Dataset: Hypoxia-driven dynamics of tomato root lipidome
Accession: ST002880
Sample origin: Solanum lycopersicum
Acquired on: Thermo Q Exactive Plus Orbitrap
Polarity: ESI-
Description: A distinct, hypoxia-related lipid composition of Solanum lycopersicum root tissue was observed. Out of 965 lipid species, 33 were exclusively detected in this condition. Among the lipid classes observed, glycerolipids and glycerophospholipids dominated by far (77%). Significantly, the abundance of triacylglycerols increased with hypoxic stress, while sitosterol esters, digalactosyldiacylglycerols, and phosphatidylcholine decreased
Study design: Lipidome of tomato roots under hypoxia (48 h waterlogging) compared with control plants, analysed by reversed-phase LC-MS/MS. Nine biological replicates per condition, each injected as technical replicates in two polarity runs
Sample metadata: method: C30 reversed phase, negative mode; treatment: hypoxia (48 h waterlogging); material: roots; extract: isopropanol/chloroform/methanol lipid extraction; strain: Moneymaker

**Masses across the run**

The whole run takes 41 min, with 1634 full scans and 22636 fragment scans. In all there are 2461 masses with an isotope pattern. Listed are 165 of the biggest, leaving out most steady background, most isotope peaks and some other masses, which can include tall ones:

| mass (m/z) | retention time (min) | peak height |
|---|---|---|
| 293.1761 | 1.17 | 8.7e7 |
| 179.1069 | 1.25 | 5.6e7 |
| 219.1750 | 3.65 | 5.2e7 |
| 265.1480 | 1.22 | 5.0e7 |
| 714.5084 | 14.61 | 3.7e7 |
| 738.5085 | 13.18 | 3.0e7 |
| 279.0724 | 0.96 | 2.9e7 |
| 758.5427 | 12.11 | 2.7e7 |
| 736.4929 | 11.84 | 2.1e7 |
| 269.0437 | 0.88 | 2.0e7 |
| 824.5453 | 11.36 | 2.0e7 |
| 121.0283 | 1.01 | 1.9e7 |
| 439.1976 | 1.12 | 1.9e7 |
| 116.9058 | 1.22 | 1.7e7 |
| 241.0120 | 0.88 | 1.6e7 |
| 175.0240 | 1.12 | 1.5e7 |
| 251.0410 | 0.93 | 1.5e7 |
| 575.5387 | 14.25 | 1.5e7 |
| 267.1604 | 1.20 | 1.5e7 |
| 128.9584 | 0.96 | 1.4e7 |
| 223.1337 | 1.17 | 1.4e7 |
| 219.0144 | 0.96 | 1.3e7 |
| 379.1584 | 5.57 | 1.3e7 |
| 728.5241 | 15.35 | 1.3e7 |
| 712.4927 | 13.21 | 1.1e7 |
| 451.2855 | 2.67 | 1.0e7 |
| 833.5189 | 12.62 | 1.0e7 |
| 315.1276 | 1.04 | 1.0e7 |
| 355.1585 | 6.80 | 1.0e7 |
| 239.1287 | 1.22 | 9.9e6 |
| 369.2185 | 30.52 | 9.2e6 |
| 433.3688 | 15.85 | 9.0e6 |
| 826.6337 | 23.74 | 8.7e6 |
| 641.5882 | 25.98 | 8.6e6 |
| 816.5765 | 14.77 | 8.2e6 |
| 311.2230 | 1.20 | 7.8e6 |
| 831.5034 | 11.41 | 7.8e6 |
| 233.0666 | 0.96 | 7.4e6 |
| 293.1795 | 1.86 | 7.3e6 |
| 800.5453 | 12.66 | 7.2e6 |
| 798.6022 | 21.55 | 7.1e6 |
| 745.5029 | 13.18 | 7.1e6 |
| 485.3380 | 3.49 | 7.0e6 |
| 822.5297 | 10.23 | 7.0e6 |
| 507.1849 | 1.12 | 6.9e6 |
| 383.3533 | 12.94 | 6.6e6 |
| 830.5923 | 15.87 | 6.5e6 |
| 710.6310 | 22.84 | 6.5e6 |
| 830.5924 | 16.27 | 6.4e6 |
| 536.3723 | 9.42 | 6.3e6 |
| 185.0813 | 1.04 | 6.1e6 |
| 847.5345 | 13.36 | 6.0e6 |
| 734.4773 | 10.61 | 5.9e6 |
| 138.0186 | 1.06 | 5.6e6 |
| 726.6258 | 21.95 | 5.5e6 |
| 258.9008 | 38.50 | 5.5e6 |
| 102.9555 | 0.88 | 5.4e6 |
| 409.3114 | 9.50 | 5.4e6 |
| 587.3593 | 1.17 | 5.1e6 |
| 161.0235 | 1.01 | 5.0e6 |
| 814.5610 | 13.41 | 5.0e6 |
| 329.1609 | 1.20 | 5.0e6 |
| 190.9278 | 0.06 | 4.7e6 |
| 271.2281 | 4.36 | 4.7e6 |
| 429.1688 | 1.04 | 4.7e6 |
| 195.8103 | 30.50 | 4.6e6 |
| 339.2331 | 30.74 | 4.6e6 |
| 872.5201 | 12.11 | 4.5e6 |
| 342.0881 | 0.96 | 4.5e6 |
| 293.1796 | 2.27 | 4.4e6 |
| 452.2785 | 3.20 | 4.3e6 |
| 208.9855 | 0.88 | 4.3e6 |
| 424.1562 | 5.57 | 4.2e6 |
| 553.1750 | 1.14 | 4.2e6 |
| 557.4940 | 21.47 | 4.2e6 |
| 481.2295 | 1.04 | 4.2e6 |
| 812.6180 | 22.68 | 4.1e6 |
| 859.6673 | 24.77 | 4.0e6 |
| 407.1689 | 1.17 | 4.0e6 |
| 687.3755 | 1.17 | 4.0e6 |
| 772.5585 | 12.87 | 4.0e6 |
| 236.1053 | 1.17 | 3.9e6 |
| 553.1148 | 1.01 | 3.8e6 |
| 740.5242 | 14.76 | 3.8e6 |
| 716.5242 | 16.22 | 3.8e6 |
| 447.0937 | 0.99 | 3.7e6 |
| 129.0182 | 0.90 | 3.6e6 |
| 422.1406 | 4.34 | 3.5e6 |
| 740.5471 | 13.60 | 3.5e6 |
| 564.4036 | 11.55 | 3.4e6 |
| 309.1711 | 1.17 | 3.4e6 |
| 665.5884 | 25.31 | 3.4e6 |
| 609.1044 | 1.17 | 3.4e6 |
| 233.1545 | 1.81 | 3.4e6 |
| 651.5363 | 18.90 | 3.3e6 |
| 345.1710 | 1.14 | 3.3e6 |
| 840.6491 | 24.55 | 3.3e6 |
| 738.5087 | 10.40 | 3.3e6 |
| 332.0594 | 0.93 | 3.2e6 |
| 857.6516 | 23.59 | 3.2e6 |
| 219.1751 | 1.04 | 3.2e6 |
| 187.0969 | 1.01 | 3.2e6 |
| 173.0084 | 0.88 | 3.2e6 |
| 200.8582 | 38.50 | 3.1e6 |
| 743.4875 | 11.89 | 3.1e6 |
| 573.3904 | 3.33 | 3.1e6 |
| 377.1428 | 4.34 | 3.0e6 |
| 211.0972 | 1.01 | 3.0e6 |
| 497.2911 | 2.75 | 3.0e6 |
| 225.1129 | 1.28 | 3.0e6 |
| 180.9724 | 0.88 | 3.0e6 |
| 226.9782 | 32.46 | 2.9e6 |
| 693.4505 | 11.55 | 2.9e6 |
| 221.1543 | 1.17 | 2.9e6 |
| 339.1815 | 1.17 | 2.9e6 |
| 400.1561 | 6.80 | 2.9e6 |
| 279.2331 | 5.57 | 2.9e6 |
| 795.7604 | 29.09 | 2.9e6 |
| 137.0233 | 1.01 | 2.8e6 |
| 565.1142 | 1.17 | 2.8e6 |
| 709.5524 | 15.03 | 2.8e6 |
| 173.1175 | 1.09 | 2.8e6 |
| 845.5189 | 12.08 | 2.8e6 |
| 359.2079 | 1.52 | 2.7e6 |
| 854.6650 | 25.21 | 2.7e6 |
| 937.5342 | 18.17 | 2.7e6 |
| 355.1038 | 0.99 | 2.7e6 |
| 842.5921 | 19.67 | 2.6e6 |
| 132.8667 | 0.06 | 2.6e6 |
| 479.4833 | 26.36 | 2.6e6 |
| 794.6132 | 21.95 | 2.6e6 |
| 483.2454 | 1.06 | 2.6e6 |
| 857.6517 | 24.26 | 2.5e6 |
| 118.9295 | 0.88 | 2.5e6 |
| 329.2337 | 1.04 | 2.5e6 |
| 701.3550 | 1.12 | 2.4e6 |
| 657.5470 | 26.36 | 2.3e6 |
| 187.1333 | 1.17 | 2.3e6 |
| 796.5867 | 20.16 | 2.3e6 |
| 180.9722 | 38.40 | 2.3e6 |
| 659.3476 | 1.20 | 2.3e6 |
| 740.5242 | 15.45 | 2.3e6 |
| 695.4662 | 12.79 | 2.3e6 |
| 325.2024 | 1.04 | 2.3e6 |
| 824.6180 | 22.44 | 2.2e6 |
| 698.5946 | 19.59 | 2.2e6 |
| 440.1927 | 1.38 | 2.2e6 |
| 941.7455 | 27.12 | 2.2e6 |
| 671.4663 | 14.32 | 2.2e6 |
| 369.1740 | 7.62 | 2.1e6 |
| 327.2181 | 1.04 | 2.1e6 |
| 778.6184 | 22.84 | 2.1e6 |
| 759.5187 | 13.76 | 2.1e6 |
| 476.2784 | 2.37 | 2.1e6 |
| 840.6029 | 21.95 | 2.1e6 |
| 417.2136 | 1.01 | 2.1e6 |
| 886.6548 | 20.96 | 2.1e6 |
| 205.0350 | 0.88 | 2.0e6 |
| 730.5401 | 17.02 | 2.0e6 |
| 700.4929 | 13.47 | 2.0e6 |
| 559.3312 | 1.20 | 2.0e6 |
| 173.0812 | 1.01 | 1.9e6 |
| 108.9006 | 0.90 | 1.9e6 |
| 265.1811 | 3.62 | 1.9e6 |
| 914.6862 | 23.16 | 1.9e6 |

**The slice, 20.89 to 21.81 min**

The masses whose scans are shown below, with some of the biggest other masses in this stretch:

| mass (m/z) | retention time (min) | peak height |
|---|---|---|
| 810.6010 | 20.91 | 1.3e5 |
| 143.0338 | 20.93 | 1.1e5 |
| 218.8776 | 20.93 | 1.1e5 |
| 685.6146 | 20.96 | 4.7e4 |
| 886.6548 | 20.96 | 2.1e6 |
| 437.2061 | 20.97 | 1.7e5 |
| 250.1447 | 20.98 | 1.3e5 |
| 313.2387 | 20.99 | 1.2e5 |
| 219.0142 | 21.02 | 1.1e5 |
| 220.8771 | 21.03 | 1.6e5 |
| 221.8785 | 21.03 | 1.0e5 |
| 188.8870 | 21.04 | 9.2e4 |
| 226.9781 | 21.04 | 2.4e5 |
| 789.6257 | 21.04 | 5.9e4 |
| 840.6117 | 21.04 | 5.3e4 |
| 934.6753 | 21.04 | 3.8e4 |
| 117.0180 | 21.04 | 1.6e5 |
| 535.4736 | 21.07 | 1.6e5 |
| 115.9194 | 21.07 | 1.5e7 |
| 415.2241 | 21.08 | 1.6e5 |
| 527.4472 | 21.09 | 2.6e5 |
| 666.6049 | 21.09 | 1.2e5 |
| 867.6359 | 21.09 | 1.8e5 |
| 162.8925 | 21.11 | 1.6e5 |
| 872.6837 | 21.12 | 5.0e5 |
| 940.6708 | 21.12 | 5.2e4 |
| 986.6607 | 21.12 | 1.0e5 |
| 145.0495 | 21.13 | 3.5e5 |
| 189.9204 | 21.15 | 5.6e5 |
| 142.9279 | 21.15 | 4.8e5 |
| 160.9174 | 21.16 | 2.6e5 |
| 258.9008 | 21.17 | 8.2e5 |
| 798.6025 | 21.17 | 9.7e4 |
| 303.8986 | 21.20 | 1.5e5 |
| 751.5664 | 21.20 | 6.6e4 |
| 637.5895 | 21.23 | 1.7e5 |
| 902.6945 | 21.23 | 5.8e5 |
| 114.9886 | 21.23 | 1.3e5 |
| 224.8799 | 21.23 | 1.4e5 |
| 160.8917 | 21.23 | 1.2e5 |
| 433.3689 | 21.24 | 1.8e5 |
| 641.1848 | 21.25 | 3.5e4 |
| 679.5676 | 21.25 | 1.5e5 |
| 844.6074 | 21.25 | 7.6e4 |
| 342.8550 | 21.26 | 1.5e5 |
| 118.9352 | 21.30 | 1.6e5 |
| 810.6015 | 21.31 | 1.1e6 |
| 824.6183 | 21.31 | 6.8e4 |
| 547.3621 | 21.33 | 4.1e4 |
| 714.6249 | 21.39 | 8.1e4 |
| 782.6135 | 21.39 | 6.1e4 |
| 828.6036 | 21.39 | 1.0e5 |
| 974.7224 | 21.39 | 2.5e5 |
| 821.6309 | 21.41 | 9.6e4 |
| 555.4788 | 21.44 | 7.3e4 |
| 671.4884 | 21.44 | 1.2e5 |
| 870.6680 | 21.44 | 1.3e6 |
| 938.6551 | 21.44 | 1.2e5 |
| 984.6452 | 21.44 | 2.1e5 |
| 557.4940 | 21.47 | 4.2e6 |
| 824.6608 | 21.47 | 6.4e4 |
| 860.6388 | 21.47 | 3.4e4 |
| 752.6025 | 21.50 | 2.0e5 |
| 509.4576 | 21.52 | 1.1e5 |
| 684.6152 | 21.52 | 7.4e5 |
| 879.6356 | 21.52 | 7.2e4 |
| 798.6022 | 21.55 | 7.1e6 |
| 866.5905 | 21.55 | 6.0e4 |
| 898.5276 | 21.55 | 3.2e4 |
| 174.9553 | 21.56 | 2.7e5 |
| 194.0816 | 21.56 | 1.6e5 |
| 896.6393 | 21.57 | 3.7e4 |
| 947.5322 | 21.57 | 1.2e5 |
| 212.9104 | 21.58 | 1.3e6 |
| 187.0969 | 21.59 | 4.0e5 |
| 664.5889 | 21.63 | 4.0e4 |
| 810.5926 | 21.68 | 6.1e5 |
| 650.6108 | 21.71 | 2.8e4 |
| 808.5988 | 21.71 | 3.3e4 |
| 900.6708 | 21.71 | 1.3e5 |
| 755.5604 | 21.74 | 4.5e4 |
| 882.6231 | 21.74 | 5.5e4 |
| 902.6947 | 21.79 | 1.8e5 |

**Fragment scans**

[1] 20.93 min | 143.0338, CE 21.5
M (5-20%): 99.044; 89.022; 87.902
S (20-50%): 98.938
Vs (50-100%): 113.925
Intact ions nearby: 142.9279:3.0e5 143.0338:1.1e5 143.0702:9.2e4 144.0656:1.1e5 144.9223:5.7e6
Reads as inorganic or metal-containing ion. A better scan would help confirm this. The spectrum may be mixed.

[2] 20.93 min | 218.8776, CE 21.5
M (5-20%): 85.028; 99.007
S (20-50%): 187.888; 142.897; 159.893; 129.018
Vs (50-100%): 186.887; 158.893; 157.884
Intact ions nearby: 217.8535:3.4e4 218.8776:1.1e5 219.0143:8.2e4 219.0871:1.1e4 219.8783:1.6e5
Reads as inorganic or metal-containing ion.

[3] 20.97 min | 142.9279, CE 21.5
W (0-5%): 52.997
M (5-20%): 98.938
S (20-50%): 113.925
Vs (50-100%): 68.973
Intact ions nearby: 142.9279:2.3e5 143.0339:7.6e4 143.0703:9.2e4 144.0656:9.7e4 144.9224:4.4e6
Reads as inorganic or metal-containing ion.

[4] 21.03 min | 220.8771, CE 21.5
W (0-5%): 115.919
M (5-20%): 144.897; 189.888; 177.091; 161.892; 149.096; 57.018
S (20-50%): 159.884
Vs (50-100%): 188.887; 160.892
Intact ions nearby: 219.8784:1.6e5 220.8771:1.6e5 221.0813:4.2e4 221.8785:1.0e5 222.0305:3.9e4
Reads as inorganic or metal-containing ion.

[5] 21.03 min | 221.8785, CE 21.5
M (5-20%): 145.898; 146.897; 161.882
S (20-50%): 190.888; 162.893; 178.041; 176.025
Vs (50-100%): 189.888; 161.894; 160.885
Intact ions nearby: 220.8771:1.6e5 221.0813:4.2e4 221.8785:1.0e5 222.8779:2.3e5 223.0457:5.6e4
Reads as inorganic or metal-containing ion.

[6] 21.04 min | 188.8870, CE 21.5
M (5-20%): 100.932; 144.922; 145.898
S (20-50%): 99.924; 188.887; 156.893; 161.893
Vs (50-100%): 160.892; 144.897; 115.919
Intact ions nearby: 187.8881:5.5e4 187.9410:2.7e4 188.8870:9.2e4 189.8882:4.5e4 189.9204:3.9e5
Reads as inorganic or metal-containing ion.

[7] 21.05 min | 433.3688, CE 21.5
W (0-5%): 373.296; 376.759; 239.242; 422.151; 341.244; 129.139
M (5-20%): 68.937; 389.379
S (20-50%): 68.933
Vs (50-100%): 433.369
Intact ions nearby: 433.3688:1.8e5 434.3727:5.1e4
Composition C28H49O3-; not identified further. A better scan would help confirm this.

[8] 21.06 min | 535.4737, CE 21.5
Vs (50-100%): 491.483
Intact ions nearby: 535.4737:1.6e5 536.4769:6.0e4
Composition C34H63O4-; not identified further. Class: Fatty Acyls.
Peak assignments:
- 491.483 C33H63O2- (CO2 lost)

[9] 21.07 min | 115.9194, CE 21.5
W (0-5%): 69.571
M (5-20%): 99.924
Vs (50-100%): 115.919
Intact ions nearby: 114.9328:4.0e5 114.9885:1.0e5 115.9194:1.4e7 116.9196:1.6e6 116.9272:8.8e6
Reads as inorganic or metal-containing ion. A better scan would help confirm this.

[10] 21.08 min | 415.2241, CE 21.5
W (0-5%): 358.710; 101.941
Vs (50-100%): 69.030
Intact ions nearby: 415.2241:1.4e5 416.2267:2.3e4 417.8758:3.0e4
Best ion formula, uncertain: C23H31N2O5-. A better scan would help confirm this. Much of the strong signal is not assigned to this ion.

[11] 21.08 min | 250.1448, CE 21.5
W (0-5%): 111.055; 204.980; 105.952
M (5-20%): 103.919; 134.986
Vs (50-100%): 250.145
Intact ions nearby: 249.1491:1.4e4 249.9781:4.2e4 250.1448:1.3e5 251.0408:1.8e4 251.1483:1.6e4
Reads as inorganic or metal-containing ion. A better scan would help confirm this.

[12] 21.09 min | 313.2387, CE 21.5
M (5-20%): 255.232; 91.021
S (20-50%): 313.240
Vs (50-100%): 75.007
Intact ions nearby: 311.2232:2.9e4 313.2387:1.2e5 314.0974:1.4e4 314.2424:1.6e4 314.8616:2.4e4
Ion C18H33O4-, likely [M-H]- of C18H34O4; structure open. Much of the strong signal is not assigned to this ion.

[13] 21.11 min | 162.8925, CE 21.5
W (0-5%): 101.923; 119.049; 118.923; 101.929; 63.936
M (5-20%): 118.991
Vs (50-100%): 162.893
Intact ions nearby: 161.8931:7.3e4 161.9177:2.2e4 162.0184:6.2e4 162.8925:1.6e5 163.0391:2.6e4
Reads as inorganic or metal-containing ion. A better scan would help confirm this.

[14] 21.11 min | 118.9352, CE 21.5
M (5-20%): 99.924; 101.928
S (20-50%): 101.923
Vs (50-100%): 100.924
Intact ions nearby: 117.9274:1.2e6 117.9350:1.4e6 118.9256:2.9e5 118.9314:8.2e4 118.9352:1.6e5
Reads as inorganic or metal-containing ion. The spectrum may be mixed.

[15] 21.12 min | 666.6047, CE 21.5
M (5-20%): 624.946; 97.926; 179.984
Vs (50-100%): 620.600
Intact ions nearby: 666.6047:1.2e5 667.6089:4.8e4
Composition C41H80NO5-; not identified further. Class: Sphingolipids.
Peak assignments:
- 620.600 C40H78NO3- (CH2O2 lost)

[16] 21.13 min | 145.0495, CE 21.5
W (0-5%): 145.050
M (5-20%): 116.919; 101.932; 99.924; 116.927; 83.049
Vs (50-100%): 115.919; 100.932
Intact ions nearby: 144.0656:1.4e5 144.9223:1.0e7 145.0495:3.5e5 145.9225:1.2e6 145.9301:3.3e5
Reads as inorganic or metal-containing ion. The spectrum may be mixed.

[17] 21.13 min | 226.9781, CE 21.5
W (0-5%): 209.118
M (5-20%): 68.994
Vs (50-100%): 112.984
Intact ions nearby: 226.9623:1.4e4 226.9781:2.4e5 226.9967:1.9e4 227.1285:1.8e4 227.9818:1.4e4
Reads as inorganic or metal-containing ion. A better scan would help confirm this.

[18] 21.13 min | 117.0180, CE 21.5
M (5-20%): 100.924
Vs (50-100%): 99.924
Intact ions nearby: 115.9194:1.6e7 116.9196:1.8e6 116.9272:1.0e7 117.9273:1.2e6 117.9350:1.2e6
Reads as inorganic or metal-containing ion. A better scan would help confirm this. The spectrum may be mixed.

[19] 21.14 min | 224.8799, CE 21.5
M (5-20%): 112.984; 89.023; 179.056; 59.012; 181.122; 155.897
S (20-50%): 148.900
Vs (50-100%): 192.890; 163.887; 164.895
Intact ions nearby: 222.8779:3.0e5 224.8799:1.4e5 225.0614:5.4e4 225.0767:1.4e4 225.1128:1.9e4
Reads as inorganic or metal-containing ion.

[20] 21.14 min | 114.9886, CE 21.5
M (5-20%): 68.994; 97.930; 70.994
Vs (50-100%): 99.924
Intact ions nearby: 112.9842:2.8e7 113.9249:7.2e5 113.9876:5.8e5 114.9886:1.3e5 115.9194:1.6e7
Reads as inorganic or metal-containing ion. A better scan would help confirm this. The spectrum may be mixed.

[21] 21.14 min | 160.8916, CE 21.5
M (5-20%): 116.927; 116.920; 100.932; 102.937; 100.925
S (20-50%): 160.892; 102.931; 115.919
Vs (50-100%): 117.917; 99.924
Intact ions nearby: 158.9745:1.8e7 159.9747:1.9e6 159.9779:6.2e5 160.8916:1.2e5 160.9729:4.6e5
Reads as inorganic or metal-containing ion. The spectrum may be mixed.

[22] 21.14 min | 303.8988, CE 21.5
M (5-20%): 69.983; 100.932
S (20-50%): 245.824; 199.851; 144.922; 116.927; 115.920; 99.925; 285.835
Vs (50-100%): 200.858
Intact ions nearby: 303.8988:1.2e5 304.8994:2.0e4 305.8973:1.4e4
Reads as inorganic or metal-containing ion.

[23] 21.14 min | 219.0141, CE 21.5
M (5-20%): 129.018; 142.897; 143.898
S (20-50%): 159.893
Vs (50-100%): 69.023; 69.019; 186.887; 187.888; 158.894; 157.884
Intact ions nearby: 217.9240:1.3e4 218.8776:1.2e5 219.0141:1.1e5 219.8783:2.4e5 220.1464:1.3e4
Reads as inorganic or metal-containing ion. A better scan would help confirm this. The spectrum may be mixed.

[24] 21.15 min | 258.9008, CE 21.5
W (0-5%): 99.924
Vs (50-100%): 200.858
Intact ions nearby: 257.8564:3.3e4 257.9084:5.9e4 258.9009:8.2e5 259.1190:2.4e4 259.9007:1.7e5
Reads as inorganic or metal-containing ion. A better scan would help confirm this.

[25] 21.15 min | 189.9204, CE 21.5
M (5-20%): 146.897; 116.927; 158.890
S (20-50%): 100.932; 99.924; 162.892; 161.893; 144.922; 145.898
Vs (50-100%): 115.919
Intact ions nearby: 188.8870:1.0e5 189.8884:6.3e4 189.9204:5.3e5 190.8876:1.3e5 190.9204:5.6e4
Reads as inorganic or metal-containing ion.

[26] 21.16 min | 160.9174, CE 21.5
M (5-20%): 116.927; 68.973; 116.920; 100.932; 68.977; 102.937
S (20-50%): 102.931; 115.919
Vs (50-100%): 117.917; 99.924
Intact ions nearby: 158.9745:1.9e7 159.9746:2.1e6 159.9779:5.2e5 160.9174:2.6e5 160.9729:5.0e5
Reads as inorganic or metal-containing ion. The spectrum may be mixed.

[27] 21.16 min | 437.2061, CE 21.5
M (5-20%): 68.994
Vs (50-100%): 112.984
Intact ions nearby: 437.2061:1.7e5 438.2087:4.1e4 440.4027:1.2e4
Best ion formula, uncertain: C23H30N2NaO5-. Another ion of the same compound would help confirm this.

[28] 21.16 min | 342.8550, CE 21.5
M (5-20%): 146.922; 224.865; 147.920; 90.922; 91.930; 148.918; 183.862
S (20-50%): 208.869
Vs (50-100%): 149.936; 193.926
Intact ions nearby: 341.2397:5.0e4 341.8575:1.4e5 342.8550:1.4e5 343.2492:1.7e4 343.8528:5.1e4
Reads as inorganic or metal-containing ion.

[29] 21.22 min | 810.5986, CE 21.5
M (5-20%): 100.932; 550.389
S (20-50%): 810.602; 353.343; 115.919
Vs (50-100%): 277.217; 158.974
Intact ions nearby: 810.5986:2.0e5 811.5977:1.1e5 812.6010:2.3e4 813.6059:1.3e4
Ion C46H85NO8P-, likely [M-H]- of C46H86NO8P; structure open.
Peak assignments:
- 277.217 C18H29O2-
- 353.343 C23H45O2-
- 550.389 C28H57NO7P-
- 810.602 precursor

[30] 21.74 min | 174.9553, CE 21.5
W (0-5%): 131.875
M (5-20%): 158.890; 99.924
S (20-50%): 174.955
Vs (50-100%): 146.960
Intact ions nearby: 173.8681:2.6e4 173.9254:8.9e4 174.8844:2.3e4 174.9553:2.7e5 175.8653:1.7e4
Reads as inorganic or metal-containing ion.

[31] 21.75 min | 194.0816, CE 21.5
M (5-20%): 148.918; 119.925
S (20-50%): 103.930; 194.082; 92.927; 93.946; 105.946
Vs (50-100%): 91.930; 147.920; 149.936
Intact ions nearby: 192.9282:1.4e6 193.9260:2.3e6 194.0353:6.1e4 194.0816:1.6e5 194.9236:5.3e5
Reads as inorganic or metal-containing ion. The spectrum may be mixed.

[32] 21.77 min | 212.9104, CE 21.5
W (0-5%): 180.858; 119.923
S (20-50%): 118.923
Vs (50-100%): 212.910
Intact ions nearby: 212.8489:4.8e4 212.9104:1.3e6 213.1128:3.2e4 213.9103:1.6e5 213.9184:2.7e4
Reads as inorganic or metal-containing ion.

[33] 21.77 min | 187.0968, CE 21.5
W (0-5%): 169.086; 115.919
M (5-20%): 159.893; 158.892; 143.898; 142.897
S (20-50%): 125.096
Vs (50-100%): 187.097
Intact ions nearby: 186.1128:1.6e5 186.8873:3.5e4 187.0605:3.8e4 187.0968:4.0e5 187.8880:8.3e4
Reads as inorganic or metal-containing ion. A better scan would help confirm this.

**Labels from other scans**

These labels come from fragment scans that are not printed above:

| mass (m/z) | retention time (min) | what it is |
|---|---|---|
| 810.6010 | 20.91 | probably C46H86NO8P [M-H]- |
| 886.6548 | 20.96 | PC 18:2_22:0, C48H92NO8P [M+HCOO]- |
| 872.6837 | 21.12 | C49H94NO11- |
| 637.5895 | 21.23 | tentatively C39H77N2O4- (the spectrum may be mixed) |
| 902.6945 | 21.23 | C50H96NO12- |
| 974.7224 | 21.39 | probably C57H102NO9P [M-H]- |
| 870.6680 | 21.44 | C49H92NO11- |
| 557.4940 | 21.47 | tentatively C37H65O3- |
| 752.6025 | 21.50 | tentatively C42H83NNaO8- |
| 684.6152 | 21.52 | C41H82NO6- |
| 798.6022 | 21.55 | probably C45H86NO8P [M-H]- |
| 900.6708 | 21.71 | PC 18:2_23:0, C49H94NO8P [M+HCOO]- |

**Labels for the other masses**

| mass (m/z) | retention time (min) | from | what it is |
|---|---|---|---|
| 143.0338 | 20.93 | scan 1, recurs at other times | probably an inorganic or metal-containing ion (perhaps background, or a peak's tail) |
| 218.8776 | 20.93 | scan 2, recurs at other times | probably an inorganic or metal-containing ion (perhaps background, or a peak's tail) |
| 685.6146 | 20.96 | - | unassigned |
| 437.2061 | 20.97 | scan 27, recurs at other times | tentatively C23H30N2NaO5- (perhaps background, or a peak's tail) |
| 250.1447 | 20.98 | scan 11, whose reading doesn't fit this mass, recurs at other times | unassigned (perhaps background, or a peak's tail) |
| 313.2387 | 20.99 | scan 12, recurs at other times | probably C18H34O4 [M-H]- (the spectrum may be mixed) (perhaps background, or a peak's tail) |
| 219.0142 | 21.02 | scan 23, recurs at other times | probably an inorganic or metal-containing ion (perhaps background, or a peak's tail) |
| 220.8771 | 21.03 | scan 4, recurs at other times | probably an inorganic or metal-containing ion (perhaps background, or a peak's tail) |
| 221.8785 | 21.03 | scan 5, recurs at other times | probably an inorganic or metal-containing ion (perhaps background, or a peak's tail) |
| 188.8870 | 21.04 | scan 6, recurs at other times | probably an inorganic or metal-containing ion (perhaps background, or a peak's tail) |
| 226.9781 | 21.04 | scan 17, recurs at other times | probably an inorganic or metal-containing ion (perhaps background, or a peak's tail) |
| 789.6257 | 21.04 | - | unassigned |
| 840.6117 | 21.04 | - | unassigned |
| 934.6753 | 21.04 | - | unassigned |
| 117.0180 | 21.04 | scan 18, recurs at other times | probably an inorganic or metal-containing ion (perhaps background, or a peak's tail) |
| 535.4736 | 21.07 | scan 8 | C34H63O4- |
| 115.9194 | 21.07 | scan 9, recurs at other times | probably an inorganic or metal-containing ion (perhaps background, or a peak's tail) |
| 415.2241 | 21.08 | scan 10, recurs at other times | tentatively C23H31N2O5- (the spectrum may be mixed) (perhaps background, or a peak's tail) |
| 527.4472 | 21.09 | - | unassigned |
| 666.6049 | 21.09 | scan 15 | C41H80NO5- |
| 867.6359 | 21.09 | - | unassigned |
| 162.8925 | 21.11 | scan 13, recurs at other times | probably an inorganic or metal-containing ion (perhaps background, or a peak's tail) |
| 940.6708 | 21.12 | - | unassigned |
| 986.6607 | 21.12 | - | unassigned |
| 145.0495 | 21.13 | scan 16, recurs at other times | probably an inorganic or metal-containing ion (perhaps background, or a peak's tail) |
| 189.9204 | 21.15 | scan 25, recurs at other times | probably an inorganic or metal-containing ion (perhaps background, or a peak's tail) |
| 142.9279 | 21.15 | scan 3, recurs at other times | probably an inorganic or metal-containing ion (perhaps background, or a peak's tail) |
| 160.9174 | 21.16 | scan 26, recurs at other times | probably an inorganic or metal-containing ion (perhaps background, or a peak's tail) |
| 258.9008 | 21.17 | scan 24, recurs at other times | probably an inorganic or metal-containing ion (perhaps background, or a peak's tail) |
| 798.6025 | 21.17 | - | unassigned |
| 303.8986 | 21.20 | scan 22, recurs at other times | probably an inorganic or metal-containing ion (perhaps background, or a peak's tail) |
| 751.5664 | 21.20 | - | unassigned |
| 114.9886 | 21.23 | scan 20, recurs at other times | probably an inorganic or metal-containing ion (perhaps background, or a peak's tail) |
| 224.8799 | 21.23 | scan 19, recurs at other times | probably an inorganic or metal-containing ion (perhaps background, or a peak's tail) |
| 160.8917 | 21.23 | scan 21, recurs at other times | probably an inorganic or metal-containing ion (perhaps background, or a peak's tail) |
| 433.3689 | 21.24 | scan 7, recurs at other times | probably C28H49O3- (perhaps background, or a peak's tail) |
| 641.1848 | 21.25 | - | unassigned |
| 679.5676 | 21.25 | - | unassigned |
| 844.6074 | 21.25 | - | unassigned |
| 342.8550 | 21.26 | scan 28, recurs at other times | probably an inorganic or metal-containing ion (perhaps background, or a peak's tail) |
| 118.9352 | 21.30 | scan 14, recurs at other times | probably an inorganic or metal-containing ion (perhaps background, or a peak's tail) |
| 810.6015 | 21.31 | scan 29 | probably C46H86NO8P [M-H]- |
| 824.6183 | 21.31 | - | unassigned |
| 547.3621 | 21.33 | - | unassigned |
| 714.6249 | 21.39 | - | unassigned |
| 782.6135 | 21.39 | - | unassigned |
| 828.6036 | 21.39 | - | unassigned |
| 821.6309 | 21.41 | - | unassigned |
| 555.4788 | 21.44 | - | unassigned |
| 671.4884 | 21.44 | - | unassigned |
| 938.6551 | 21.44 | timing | probably [M+HCOO+HCOONa]- of the molecule that gives 870.6680 (C48H91NO9) |
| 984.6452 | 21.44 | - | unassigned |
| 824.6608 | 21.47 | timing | probably [M-H]- of the molecule that gives 870.6680 (C48H91NO9) |
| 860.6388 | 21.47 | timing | probably [M+Cl]- of the molecule that gives 870.6680 (C48H91NO9) |
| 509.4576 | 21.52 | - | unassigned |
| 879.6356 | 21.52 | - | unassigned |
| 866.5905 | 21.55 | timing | probably [M-H+HCOONa]- of the molecule that gives 798.6022 (C45H86NO8P) |
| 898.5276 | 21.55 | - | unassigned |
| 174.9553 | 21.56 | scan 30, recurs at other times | probably an inorganic or metal-containing ion (perhaps background, or a peak's tail) |
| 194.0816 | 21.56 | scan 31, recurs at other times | probably an inorganic or metal-containing ion (perhaps background, or a peak's tail) |
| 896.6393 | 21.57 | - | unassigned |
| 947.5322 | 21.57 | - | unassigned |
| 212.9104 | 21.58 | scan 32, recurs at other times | probably an inorganic or metal-containing ion (perhaps background, or a peak's tail) |
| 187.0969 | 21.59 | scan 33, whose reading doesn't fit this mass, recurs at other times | unassigned (perhaps background, or a peak's tail) |
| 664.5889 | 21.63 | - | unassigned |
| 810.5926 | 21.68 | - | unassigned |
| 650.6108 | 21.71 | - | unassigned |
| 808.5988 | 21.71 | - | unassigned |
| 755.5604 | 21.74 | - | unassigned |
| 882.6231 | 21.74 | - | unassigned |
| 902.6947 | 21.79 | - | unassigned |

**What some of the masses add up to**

- At 21.44 min, 4 masses probably come from one molecule, C48H91NO9: 870.6680 [M+HCOO]-, 824.6608 [M-H]-, 860.6388 [M+Cl]- and 938.6551 [M+HCOO+HCOONa]-.
- At 21.55 min, 2 masses probably come from one molecule, C45H86NO8P: 798.6022 [M-H]- and 866.5905 [M-H+HCOONa]-.